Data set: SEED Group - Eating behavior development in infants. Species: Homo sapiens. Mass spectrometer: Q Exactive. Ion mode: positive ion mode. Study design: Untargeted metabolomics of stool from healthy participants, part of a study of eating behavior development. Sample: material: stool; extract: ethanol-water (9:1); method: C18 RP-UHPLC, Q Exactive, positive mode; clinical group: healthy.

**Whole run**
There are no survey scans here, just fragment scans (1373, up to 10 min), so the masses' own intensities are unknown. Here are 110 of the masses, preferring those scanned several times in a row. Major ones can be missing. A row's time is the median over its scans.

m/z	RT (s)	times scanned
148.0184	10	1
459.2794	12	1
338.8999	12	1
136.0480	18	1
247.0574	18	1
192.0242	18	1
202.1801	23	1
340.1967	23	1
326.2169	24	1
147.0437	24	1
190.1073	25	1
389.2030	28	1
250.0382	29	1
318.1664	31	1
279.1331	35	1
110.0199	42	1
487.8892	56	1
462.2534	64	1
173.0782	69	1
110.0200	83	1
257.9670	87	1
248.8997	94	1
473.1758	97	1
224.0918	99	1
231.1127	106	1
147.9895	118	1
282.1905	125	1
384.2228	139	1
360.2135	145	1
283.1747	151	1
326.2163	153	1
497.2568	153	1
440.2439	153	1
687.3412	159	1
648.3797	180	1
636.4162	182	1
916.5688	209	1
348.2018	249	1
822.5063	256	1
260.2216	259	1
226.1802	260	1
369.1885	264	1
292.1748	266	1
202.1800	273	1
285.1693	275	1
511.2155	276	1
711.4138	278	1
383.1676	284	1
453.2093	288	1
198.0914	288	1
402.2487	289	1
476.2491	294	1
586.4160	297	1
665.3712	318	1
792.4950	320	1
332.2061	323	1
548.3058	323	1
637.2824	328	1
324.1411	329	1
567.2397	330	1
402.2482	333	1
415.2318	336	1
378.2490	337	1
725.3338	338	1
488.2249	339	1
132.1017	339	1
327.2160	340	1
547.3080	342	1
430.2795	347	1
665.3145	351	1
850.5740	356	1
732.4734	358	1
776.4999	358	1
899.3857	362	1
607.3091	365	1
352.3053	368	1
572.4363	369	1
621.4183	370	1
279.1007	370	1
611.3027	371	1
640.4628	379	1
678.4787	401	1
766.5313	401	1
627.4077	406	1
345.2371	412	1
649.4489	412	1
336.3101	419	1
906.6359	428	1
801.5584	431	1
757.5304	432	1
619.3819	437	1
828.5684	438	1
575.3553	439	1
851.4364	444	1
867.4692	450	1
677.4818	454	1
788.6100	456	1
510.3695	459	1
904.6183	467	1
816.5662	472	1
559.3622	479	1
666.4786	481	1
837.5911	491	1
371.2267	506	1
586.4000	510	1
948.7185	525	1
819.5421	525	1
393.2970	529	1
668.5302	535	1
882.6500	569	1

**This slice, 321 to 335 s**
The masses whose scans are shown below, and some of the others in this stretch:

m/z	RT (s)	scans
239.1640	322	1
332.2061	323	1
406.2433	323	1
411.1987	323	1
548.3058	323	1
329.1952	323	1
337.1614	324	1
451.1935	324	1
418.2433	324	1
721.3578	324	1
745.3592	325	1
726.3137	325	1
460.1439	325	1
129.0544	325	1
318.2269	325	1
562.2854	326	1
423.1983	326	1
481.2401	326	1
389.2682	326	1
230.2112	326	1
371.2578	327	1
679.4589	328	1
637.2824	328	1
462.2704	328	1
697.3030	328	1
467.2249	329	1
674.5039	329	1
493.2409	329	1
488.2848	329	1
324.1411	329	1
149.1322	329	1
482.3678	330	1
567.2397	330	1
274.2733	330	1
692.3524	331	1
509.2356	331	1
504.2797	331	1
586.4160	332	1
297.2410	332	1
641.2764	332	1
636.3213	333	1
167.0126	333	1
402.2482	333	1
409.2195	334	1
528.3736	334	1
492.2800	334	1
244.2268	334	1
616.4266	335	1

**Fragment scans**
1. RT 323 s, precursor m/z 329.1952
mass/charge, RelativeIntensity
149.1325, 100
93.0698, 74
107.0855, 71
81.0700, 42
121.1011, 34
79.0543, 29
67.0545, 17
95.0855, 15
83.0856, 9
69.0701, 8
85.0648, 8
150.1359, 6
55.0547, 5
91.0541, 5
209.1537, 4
Ion C17H29O6+, likely [M+H]+ of C17H28O6; structure open. Class: Carboxylic acids and derivatives.
Peaks:
  55.0547 C4H7+
  67.0545 C5H7+
  69.0701 C5H9+
  79.0543 C6H7+
  81.0700 C6H9+
  83.0856 C6H11+
  85.0648 C5H9O+
  91.0541 C7H7+
  93.0698 C7H9+
  95.0855 C7H11+
  107.0855 C8H11+
  121.1011 C9H13+
  149.1325 C11H17+
  209.1537 C13H21O2+

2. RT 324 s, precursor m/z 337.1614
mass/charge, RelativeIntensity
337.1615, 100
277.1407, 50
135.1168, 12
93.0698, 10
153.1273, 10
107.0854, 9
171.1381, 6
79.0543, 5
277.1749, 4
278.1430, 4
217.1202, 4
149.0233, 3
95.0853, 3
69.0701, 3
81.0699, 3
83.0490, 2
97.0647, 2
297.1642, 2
Ion C16H26NaO6+, likely [M+Na]+ of C16H26O6; structure open.
Structure candidates for C16H26O6 [M+Na]+, most likely first:
  CC(=O)OCC(C)C1CC(OC(C)=O)C(C)C1COC(C)=O (0.24)
  CC(=O)OCC1(C)CCCC(OC(C)=O)C1(C)COC(C)=O (0.11)
  CC(=O)OC1CC(C)(C(C)C)CC(OC(C)=O)C1OC(C)=O (0.08)
  CC(=O)OCC(OC(C)=O)C(C)(C)C(C=C(C)C)OC(C)=O (0.08)
  other (0.49)
Peaks:
  69.0701 C5H9+
  79.0543 C6H7+
  81.0699 C6H9+
  83.0490 C5H7O+
  93.0698 C7H9+
  95.0853 C7H11+
  97.0647 C6H9O+
  107.0854 C8H11+
  135.1168 C10H15+
  149.0233 C8H5O3+
  153.1273 C10H17O+
  171.1381 C10H19O2+
  217.1202 C12H18NaO2+
  277.1407 C14H22NaO4+ (loss of C2H4O2)
  337.1615 C16H26NaO6+ precursor

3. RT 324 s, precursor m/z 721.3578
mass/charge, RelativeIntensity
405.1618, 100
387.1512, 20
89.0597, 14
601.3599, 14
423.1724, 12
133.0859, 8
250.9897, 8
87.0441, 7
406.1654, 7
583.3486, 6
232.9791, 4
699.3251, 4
By mass alone: 89.0597 C4H9O2+, 87.0441 C4H7O2+.

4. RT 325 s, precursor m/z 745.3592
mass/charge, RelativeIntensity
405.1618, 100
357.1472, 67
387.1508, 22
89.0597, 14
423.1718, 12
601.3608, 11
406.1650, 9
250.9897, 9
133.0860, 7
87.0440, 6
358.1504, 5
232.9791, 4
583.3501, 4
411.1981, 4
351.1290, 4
Tentative composition C36H57O16+. This scan alone may not settle the call.
Peaks:
  87.0440 C4H7O2+
  89.0597 C4H9O2+
  351.1290 C14H23O10+
  357.1472 C24H21O3+
  387.1508 C14H27O12+
  423.1718 C14H31O14+
  583.3501 C31H51O10+
  601.3608 C31H53O11+

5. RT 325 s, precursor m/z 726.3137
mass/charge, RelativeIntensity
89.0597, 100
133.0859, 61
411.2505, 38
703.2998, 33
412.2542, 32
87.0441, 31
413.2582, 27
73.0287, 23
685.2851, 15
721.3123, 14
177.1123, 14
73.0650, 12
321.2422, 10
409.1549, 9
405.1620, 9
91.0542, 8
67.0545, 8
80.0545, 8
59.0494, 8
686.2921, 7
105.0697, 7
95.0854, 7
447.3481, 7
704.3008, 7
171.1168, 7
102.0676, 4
By mass alone: 171.1168 C13H15+, 105.0697 C8H9+, 95.0854 C7H11+, 91.0542 C7H7+, 89.0597 C4H9O2+, 87.0441 C4H7O2+, 73.0650 C4H9O+, 73.0287 C3H5O2+, 67.0545 C5H7+, 59.0494 C3H7O+. Often a marker: 89.0597 (polyethylene glycol unit); isomers are possible.

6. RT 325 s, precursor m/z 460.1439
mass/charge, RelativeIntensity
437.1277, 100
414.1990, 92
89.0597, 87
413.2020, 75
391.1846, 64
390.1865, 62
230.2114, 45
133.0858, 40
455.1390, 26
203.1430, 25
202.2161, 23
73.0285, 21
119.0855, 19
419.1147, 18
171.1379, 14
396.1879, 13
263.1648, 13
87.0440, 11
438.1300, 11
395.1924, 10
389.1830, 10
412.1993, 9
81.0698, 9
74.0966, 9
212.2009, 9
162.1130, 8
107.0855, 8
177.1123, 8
By mass alone: 162.1130 C7H16NO3+, 119.0855 C9H11+, 107.0855 C8H11+, 89.0597 C4H9O2+, 87.0440 C4H7O2+, 81.0698 C6H9+, 74.0966 C4H12N+, 73.0285 C3H5O2+. Often a marker: 89.0597 (polyethylene glycol unit); isomers are possible.

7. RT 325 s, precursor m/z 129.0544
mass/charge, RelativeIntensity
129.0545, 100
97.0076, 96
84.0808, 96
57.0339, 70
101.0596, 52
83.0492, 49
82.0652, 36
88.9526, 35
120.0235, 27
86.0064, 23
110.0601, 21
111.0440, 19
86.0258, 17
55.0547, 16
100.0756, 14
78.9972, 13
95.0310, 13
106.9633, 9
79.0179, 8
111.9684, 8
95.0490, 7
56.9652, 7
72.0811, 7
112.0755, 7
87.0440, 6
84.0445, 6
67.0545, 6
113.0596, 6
Neutral losses: H2O to 111.0440, CO to 101.0596, CH2O2 to 83.0492, C2H2O3 to 55.0547. By mass alone: 87.0440 C4H7O2+, 84.0445 C4H6NO+, 83.0492 C5H7O+, 67.0545 C5H7+, 57.0339 C3H5O+, 55.0547 C4H7+.

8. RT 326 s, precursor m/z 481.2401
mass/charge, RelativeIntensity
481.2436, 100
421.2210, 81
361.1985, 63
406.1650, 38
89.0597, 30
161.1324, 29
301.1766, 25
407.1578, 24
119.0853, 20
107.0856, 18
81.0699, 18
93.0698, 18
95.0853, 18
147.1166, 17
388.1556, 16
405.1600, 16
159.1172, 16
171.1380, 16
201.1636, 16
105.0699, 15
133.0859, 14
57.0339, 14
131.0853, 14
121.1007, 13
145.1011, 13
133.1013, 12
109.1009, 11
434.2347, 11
Tentative composition C23H38NaO9+.
Peaks:
  57.0339 C3H5O+
  81.0699 C6H9+
  89.0597 C4H9O2+
  93.0698 C7H9+
  95.0853 C7H11+
  105.0699 C8H9+
  107.0856 C8H11+
  109.1009 C8H13+
  119.0853 C9H11+
  121.1007 C9H13+
  131.0853 C10H11+
  145.1011 C11H13+
  147.1166 C11H15+
  159.1172 C12H15+
  161.1324 C12H17+
  171.1380 C10H19O2+
  201.1636 C15H21+
  301.1766 C17H26NaO3+
  361.1985 C19H30NaO5+
  481.2436 C23H38NaO9+ precursor

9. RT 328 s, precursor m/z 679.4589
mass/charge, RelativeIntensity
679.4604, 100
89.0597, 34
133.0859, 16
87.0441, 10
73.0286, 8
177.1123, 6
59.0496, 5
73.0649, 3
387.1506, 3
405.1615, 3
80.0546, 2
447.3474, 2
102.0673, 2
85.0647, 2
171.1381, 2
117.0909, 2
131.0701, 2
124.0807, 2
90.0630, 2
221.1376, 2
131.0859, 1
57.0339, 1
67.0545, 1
[M+Na]+ of C33H68O12, probably PPG (11), CC(O)COC(C)COC(C)COC(C)COC(C)COC(C)COC(C)COC(C)COC(C)COC(C)COC(C)CO. Another ion of the same compound would help confirm this.
Peaks:
  57.0339 C3H5O+
  59.0496 C3H7O+
  67.0545 C5H7+
  73.0286 C3H5O2+
  73.0649 C4H9O+
  85.0647 C5H9O+
  87.0441 C4H7O2+
  89.0597 C4H9O2+ (*COC(C)CO)
  117.0909 C6H13O2+
  131.0701 C6H11O3+
  131.0859 C10H11+
  171.1381 C10H19O2+
  221.1376 C10H21O5+
  679.4604 C33H68NaO12+ precursor

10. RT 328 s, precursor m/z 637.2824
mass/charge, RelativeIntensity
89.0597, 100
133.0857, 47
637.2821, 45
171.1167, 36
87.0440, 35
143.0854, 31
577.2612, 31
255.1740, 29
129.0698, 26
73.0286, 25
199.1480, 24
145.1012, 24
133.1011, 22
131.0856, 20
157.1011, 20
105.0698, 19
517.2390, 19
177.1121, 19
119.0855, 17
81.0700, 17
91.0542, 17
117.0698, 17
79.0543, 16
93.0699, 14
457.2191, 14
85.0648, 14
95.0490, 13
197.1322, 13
Ion C30H46NaO13+, likely [M+Na]+ of C30H46O13; structure open. Another ion of the same compound would help confirm this.
Peaks:
  73.0286 C3H5O2+
  79.0543 C6H7+
  81.0700 C6H9+
  85.0648 C5H9O+
  87.0440 C4H7O2+
  89.0597 C4H9O2+
  91.0542 C7H7+
  93.0699 C7H9+
  95.0490 C6H7O+
  105.0698 C8H9+
  117.0698 C9H9+
  119.0855 C9H11+
  129.0698 C10H9+
  131.0856 C10H11+
  143.0854 C11H11+
  145.1012 C11H13+
  157.1011 C12H13+
  171.1167 C13H15+
  197.1322 C15H17+
  199.1480 C15H19+
  255.1740 C18H23O+
  457.2191 C24H34NaO7+
  517.2390 C26H38NaO9+
  577.2612 C28H42NaO11+ (loss of C2H4O2)
  637.2821 C30H46NaO13+ precursor

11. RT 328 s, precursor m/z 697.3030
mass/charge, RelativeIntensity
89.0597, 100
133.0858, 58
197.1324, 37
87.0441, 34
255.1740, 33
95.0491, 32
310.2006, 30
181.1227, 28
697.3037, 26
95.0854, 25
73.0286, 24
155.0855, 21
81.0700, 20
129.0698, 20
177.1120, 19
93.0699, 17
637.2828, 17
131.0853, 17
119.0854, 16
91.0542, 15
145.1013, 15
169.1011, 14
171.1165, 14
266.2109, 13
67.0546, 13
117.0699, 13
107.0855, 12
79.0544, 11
Neutral losses: C2H4O2 to 637.2828. By mass alone: 171.1165 C13H15+, 169.1011 C13H13+, 155.0855 C12H11+, 145.1013 C11H13+, 131.0853 C10H11+, 129.0698 C10H9+, 119.0854 C9H11+, 117.0699 C9H9+, 107.0855 C8H11+, 95.0854 C7H11+, 93.0699 C7H9+, 91.0542 C7H7+, 89.0597 C4H9O2+, 87.0441 C4H7O2+, 81.0700 C6H9+, 79.0544 C6H7+, 73.0286 C3H5O2+, 67.0546 C5H7+. Often a marker: 91.0542 (benzyl or tropylium), 89.0597 (polyethylene glycol unit); isomers are possible. Tentative formulas, best first: C29H49N2O17+ 0.29.

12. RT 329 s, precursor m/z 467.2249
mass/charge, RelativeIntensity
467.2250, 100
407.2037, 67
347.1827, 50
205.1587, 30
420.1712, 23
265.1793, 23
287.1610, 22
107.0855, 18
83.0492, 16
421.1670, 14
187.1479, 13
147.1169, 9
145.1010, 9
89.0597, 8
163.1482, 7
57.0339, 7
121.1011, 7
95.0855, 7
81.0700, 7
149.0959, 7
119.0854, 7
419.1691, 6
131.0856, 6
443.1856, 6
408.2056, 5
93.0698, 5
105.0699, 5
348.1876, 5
Ion C22H36NaO9+, likely [M+Na]+ of C22H36O9; structure open.
Peaks:
  57.0339 C3H5O+
  81.0700 C6H9+
  83.0492 C5H7O+
  89.0597 C4H9O2+
  93.0698 C7H9+
  95.0855 C7H11+
  105.0699 C8H9+
  107.0855 C8H11+
  119.0854 C9H11+
  121.1011 C9H13+
  131.0856 C10H11+
  145.1010 C11H13+
  147.1169 C11H15+
  149.0959 C10H13O+
  163.1482 C12H19+
  187.1479 C14H19+
  205.1587 C14H21O+
  265.1793 C16H25O3+
  287.1610 C16H24NaO3+
  347.1827 C18H28NaO5+
  407.2037 C20H32NaO7+ (loss of C2H4O2)
  467.2250 C22H36NaO9+ precursor

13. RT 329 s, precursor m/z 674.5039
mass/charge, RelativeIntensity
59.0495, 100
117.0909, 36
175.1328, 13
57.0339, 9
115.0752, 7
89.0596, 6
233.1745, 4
Elutes with scan 9, and together they fit one molecule, C33H68O12, as [M+Na]+ there and [M+NH4]+ here. [M+NH4]+ of C33H68O12: PPG (11), CC(O)COC(C)COC(C)COC(C)COC(C)COC(C)COC(C)COC(C)COC(C)COC(C)COC(C)CO.
Structure candidates for C33H68O12 [M+NH4]+, most likely first:
  PPG (11), CC(O)COC(C)COC(C)COC(C)COC(C)COC(C)COC(C)COC(C)COC(C)COC(C)COC(C)CO (0.94)
  other (0.06)
Peaks:
  57.0339 C3H5O+
  59.0495 C3H7O+
  89.0596 C4H9O2+ (*COC(C)CO)
  115.0752 C6H11O2+
  117.0909 C6H13O2+
  175.1328 C9H19O3+
  233.1745 C12H25O4+

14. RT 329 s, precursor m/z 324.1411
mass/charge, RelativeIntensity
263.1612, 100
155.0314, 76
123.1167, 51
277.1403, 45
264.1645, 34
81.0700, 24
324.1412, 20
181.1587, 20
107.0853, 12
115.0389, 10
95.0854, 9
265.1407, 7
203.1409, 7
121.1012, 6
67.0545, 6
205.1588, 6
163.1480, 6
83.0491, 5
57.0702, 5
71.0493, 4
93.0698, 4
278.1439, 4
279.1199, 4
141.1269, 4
Tentative composition C14H23NNaO6+. Another ion of the same compound would help confirm this.
Peaks:
  57.0702 C4H9+
  67.0545 C5H7+
  71.0493 C4H7O+
  81.0700 C6H9+
  83.0491 C5H7O+
  93.0698 C7H9+
  95.0854 C7H11+
  107.0853 C8H11+
  115.0389 C5H7O3+
  121.1012 C9H13+
  123.1167 C9H15+
  141.1269 C9H17O+
  155.0314 C5H8NaO4+
  163.1480 C12H19+
  181.1587 C12H21O+
  203.1409 C12H20NaO+
  265.1407 C13H22NaO4+ (loss of CHNO2)
  279.1199 C13H20NaO5+ (loss of CH3NO)
  324.1412 C14H23NNaO6+ precursor

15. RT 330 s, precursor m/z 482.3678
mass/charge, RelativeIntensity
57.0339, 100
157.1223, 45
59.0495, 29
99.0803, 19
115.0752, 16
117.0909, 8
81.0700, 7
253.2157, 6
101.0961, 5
Ion C24H52NO8+, likely [M+NH4]+ of C24H48O8; structure open. Class: Organooxygen compounds.
Structure candidates for C24H48O8 [M+NH4]+, most likely first:
  C=CCOCC(C)OCC(C)OCC(C)OCC(C)OCC(C)OCC(C)OCC(C)O (in silico) (0.22)
  other (0.78)
Peaks:
  57.0339 C3H5O+
  59.0495 C3H7O+
  81.0700 C6H9+
  99.0803 C6H11O+
  101.0961 C6H13O+
  115.0752 C6H11O2+
  117.0909 C6H13O2+
  157.1223 C9H17O2+
  253.2157 C16H29O2+

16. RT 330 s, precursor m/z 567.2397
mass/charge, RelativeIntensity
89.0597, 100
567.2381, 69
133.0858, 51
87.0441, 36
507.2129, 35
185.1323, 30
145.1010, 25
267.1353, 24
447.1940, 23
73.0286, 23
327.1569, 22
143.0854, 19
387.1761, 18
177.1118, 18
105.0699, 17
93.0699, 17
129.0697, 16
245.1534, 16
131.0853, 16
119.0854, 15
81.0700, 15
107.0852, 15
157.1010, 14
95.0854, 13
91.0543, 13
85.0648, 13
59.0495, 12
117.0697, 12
Tentative composition C26H40NaO12+.
Peaks:
  59.0495 C3H7O+
  73.0286 C3H5O2+
  81.0700 C6H9+
  85.0648 C5H9O+
  87.0441 C4H7O2+
  89.0597 C4H9O2+
  91.0543 C7H7+
  93.0699 C7H9+
  95.0854 C7H11+
  105.0699 C8H9+
  107.0852 C8H11+
  117.0697 C9H9+
  119.0854 C9H11+
  129.0697 C10H9+
  131.0853 C10H11+
  143.0854 C11H11+
  145.1010 C11H13+
  157.1010 C12H13+
  185.1323 C14H17+
  245.1534 C16H21O2+
  267.1353 C16H20NaO2+
  327.1569 C18H24NaO4+
  387.1761 C20H28NaO6+
  567.2381 C26H40NaO12+ precursor

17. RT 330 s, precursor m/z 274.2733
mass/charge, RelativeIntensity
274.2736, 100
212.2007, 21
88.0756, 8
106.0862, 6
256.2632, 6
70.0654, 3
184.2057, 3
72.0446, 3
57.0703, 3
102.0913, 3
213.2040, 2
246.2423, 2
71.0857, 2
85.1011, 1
Ion formula C16H36NO2+; adduct and structure open.
Peaks:
  57.0703 C4H9+
  71.0857 C5H11+
  85.1011 C6H13+
  184.2057 C12H26N+ (loss of C4H10O2)
  212.2007 C13H26NO+
  246.2423 C14H32NO2+ (loss of C2H4)
  256.2632 C16H34NO+ (loss of H2O)
  274.2736 C16H36NO2+ precursor

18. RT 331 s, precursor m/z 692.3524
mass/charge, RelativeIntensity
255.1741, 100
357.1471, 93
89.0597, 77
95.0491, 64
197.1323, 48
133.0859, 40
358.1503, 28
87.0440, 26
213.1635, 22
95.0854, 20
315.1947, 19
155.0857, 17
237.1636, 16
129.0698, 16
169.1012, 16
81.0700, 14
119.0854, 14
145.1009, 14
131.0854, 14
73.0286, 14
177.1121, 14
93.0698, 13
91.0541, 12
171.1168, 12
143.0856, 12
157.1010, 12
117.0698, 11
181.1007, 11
By mass alone: 171.1168 C13H15+, 169.1012 C13H13+, 157.1010 C12H13+, 155.0857 C12H11+, 145.1009 C11H13+, 143.0856 C11H11+, 131.0854 C10H11+, 129.0698 C10H9+, 119.0854 C9H11+, 117.0698 C9H9+, 95.0854 C7H11+, 93.0698 C7H9+, 91.0541 C7H7+, 89.0597 C4H9O2+, 87.0440 C4H7O2+, 81.0700 C6H9+, 73.0286 C3H5O2+. Often a marker: 89.0597 (polyethylene glycol unit); isomers are possible.

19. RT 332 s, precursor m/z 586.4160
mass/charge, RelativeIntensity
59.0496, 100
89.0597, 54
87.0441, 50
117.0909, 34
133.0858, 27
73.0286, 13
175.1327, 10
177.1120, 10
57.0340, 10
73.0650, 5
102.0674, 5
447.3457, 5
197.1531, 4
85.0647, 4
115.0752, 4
Ion C28H60NO11+, likely [M+NH4]+ of C28H56O11; structure open. This scan alone may not settle the call.
Peaks:
  57.0340 C3H5O+
  59.0496 C3H7O+
  73.0286 C3H5O2+
  73.0650 C4H9O+
  85.0647 C5H9O+
  87.0441 C4H7O2+
  89.0597 C4H9O2+
  115.0752 C6H11O2+
  117.0909 C6H13O2+
  175.1327 C9H19O3+
  197.1531 C12H21O2+

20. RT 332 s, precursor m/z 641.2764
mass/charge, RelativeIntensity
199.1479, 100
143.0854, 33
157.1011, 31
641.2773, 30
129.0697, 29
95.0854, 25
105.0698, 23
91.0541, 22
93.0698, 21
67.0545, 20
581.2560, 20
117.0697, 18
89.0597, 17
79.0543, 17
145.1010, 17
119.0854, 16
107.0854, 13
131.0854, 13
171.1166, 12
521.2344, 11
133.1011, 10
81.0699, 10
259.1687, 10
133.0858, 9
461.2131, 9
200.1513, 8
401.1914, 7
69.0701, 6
Neutral losses: C2H4O2 to 581.2560. By mass alone: 171.1166 C13H15+, 157.1011 C12H13+, 145.1010 C11H13+, 143.0854 C11H11+, 131.0854 C10H11+, 129.0697 C10H9+, 119.0854 C9H11+, 117.0697 C9H9+, 107.0854 C8H11+, 105.0698 C8H9+, 95.0854 C7H11+, 93.0698 C7H9+, 91.0541 C7H7+, 89.0597 C4H9O2+, 81.0699 C6H9+, 79.0543 C6H7+, 69.0701 C5H9+, 67.0545 C5H7+. Often a marker: 91.0541 (benzyl or tropylium), 89.0597 (polyethylene glycol unit); isomers are possible. Tentative formulas, best first: C26H45N2O16+ 0.46; C31H45O14+ 0.16.

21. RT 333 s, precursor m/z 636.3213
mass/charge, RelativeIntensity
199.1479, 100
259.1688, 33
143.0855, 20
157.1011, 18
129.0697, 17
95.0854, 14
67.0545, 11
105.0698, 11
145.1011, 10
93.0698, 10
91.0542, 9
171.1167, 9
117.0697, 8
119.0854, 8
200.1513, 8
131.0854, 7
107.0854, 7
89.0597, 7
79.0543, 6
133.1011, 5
Tentative formulas, best first: C29H50NO14+ 0.64. Top candidate: [M+NH4]+ of C29H46O14. If C29H50NO14+: fragment formulas: 259.1688 C17H23O2+, 199.1479 C15H19+, 171.1167 C13H15+, 157.1011 C12H13+, 145.1011 C11H13+, 143.0855 C11H11+, 131.0854 C10H11+, 129.0697 C10H9+, 119.0854 C9H11+, 117.0697 C9H9+, 107.0854 C8H11+, 105.0698 C8H9+, 95.0854 C7H11+, 93.0698 C7H9+, 91.0542 C7H7+, 89.0597 C4H9O2+, 79.0543 C6H7+, 67.0545 C5H7+.

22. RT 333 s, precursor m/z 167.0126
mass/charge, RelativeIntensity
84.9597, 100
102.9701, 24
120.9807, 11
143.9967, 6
Likely calcium adduct ion: CaC5H7N2O2+.

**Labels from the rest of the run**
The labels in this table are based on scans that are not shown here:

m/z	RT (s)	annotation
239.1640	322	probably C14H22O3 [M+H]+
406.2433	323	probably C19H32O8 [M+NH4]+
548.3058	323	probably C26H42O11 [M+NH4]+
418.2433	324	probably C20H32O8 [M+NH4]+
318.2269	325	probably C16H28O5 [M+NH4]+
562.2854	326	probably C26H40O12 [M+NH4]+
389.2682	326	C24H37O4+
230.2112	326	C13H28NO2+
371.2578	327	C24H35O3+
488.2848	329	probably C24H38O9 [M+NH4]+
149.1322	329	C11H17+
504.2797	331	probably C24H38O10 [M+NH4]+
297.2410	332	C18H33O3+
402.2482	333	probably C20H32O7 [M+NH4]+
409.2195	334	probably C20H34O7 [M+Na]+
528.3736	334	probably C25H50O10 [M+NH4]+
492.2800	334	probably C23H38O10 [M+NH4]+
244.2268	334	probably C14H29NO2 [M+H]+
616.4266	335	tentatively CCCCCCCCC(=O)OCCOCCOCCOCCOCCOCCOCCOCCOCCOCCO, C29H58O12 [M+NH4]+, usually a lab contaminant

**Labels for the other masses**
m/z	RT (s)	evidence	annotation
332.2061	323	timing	probably [M+NH4]+ of the molecule that gives 337.1614 (C16H26O6)
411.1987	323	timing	probably [M+Na]+ of the molecule that gives 406.2433 (C19H32O8)
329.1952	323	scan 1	probably C17H28O6 [M+H]+
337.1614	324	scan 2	probably C16H26O6 [M+Na]+
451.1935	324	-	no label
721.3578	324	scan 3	no label
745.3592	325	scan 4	tentatively C36H57O16+
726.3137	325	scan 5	no label
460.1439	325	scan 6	no label
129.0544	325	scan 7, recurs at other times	no label (perhaps background, or a peak's tail)
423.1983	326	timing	probably [M+Na]+ of the molecule that gives 418.2433 (C20H32O8)
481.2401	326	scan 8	tentatively C23H38NaO9+
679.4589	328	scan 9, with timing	probably [M+Na]+ of the molecule that gives 674.5039 (PPG (11)), usually a lab contaminant
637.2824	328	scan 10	probably C30H46O13 [M+Na]+
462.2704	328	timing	probably [M+NH4]+ of the molecule that gives 467.2249 (C22H36O9)
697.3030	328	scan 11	no label
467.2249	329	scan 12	probably C22H36O9 [M+Na]+
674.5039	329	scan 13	PPG (11), C33H68O12 [M+NH4]+, usually a lab contaminant
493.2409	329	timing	probably [M+Na]+ of the molecule that gives 488.2848 (C24H38O9)
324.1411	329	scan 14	tentatively C14H23NNaO6+
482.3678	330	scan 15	probably C24H48O8 [M+NH4]+
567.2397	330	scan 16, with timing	probably [M+Na]+ of the molecule that gives 562.2854 (C26H40O12)
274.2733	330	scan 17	C16H36NO2+
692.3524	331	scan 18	no label
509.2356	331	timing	probably [M+Na]+ of the molecule that gives 504.2797 (C24H38O10)
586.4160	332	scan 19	probably C28H56O11 [M+NH4]+
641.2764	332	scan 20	no label
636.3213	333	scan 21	no label
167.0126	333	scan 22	probably a calcium adduct ion

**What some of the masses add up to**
- At 323 s, 2 masses probably come from one molecule, C19H32O8: 406.2433 [M+NH4]+ and 411.1987 [M+Na]+.
- At 324 s, 2 masses probably come from one molecule, C16H26O6: 337.1614 [M+Na]+ and 332.2061 [M+NH4]+.
- At 324 s, 2 masses probably come from one molecule, C20H32O8: 418.2433 [M+NH4]+ and 423.1983 [M+Na]+.
- At 326 s, 2 masses probably come from one molecule, C26H40O12: 562.2854 [M+NH4]+ and 567.2397 [M+Na]+.
- At 329 s, 2 masses probably come from one molecule, C22H36O9: 467.2249 [M+Na]+ and 462.2704 [M+NH4]+.
- At 329 s, 2 masses probably come from one molecule, PPG (11) (C33H68O12), usually a lab contaminant: 674.5039 [M+NH4]+ and 679.4589 [M+Na]+.
- At 329 s, 2 masses probably come from one molecule, C24H38O9: 488.2848 [M+NH4]+ and 493.2409 [M+Na]+.
- At 331 s, 2 masses probably come from one molecule, C24H38O10: 504.2797 [M+NH4]+ and 509.2356 [M+Na]+.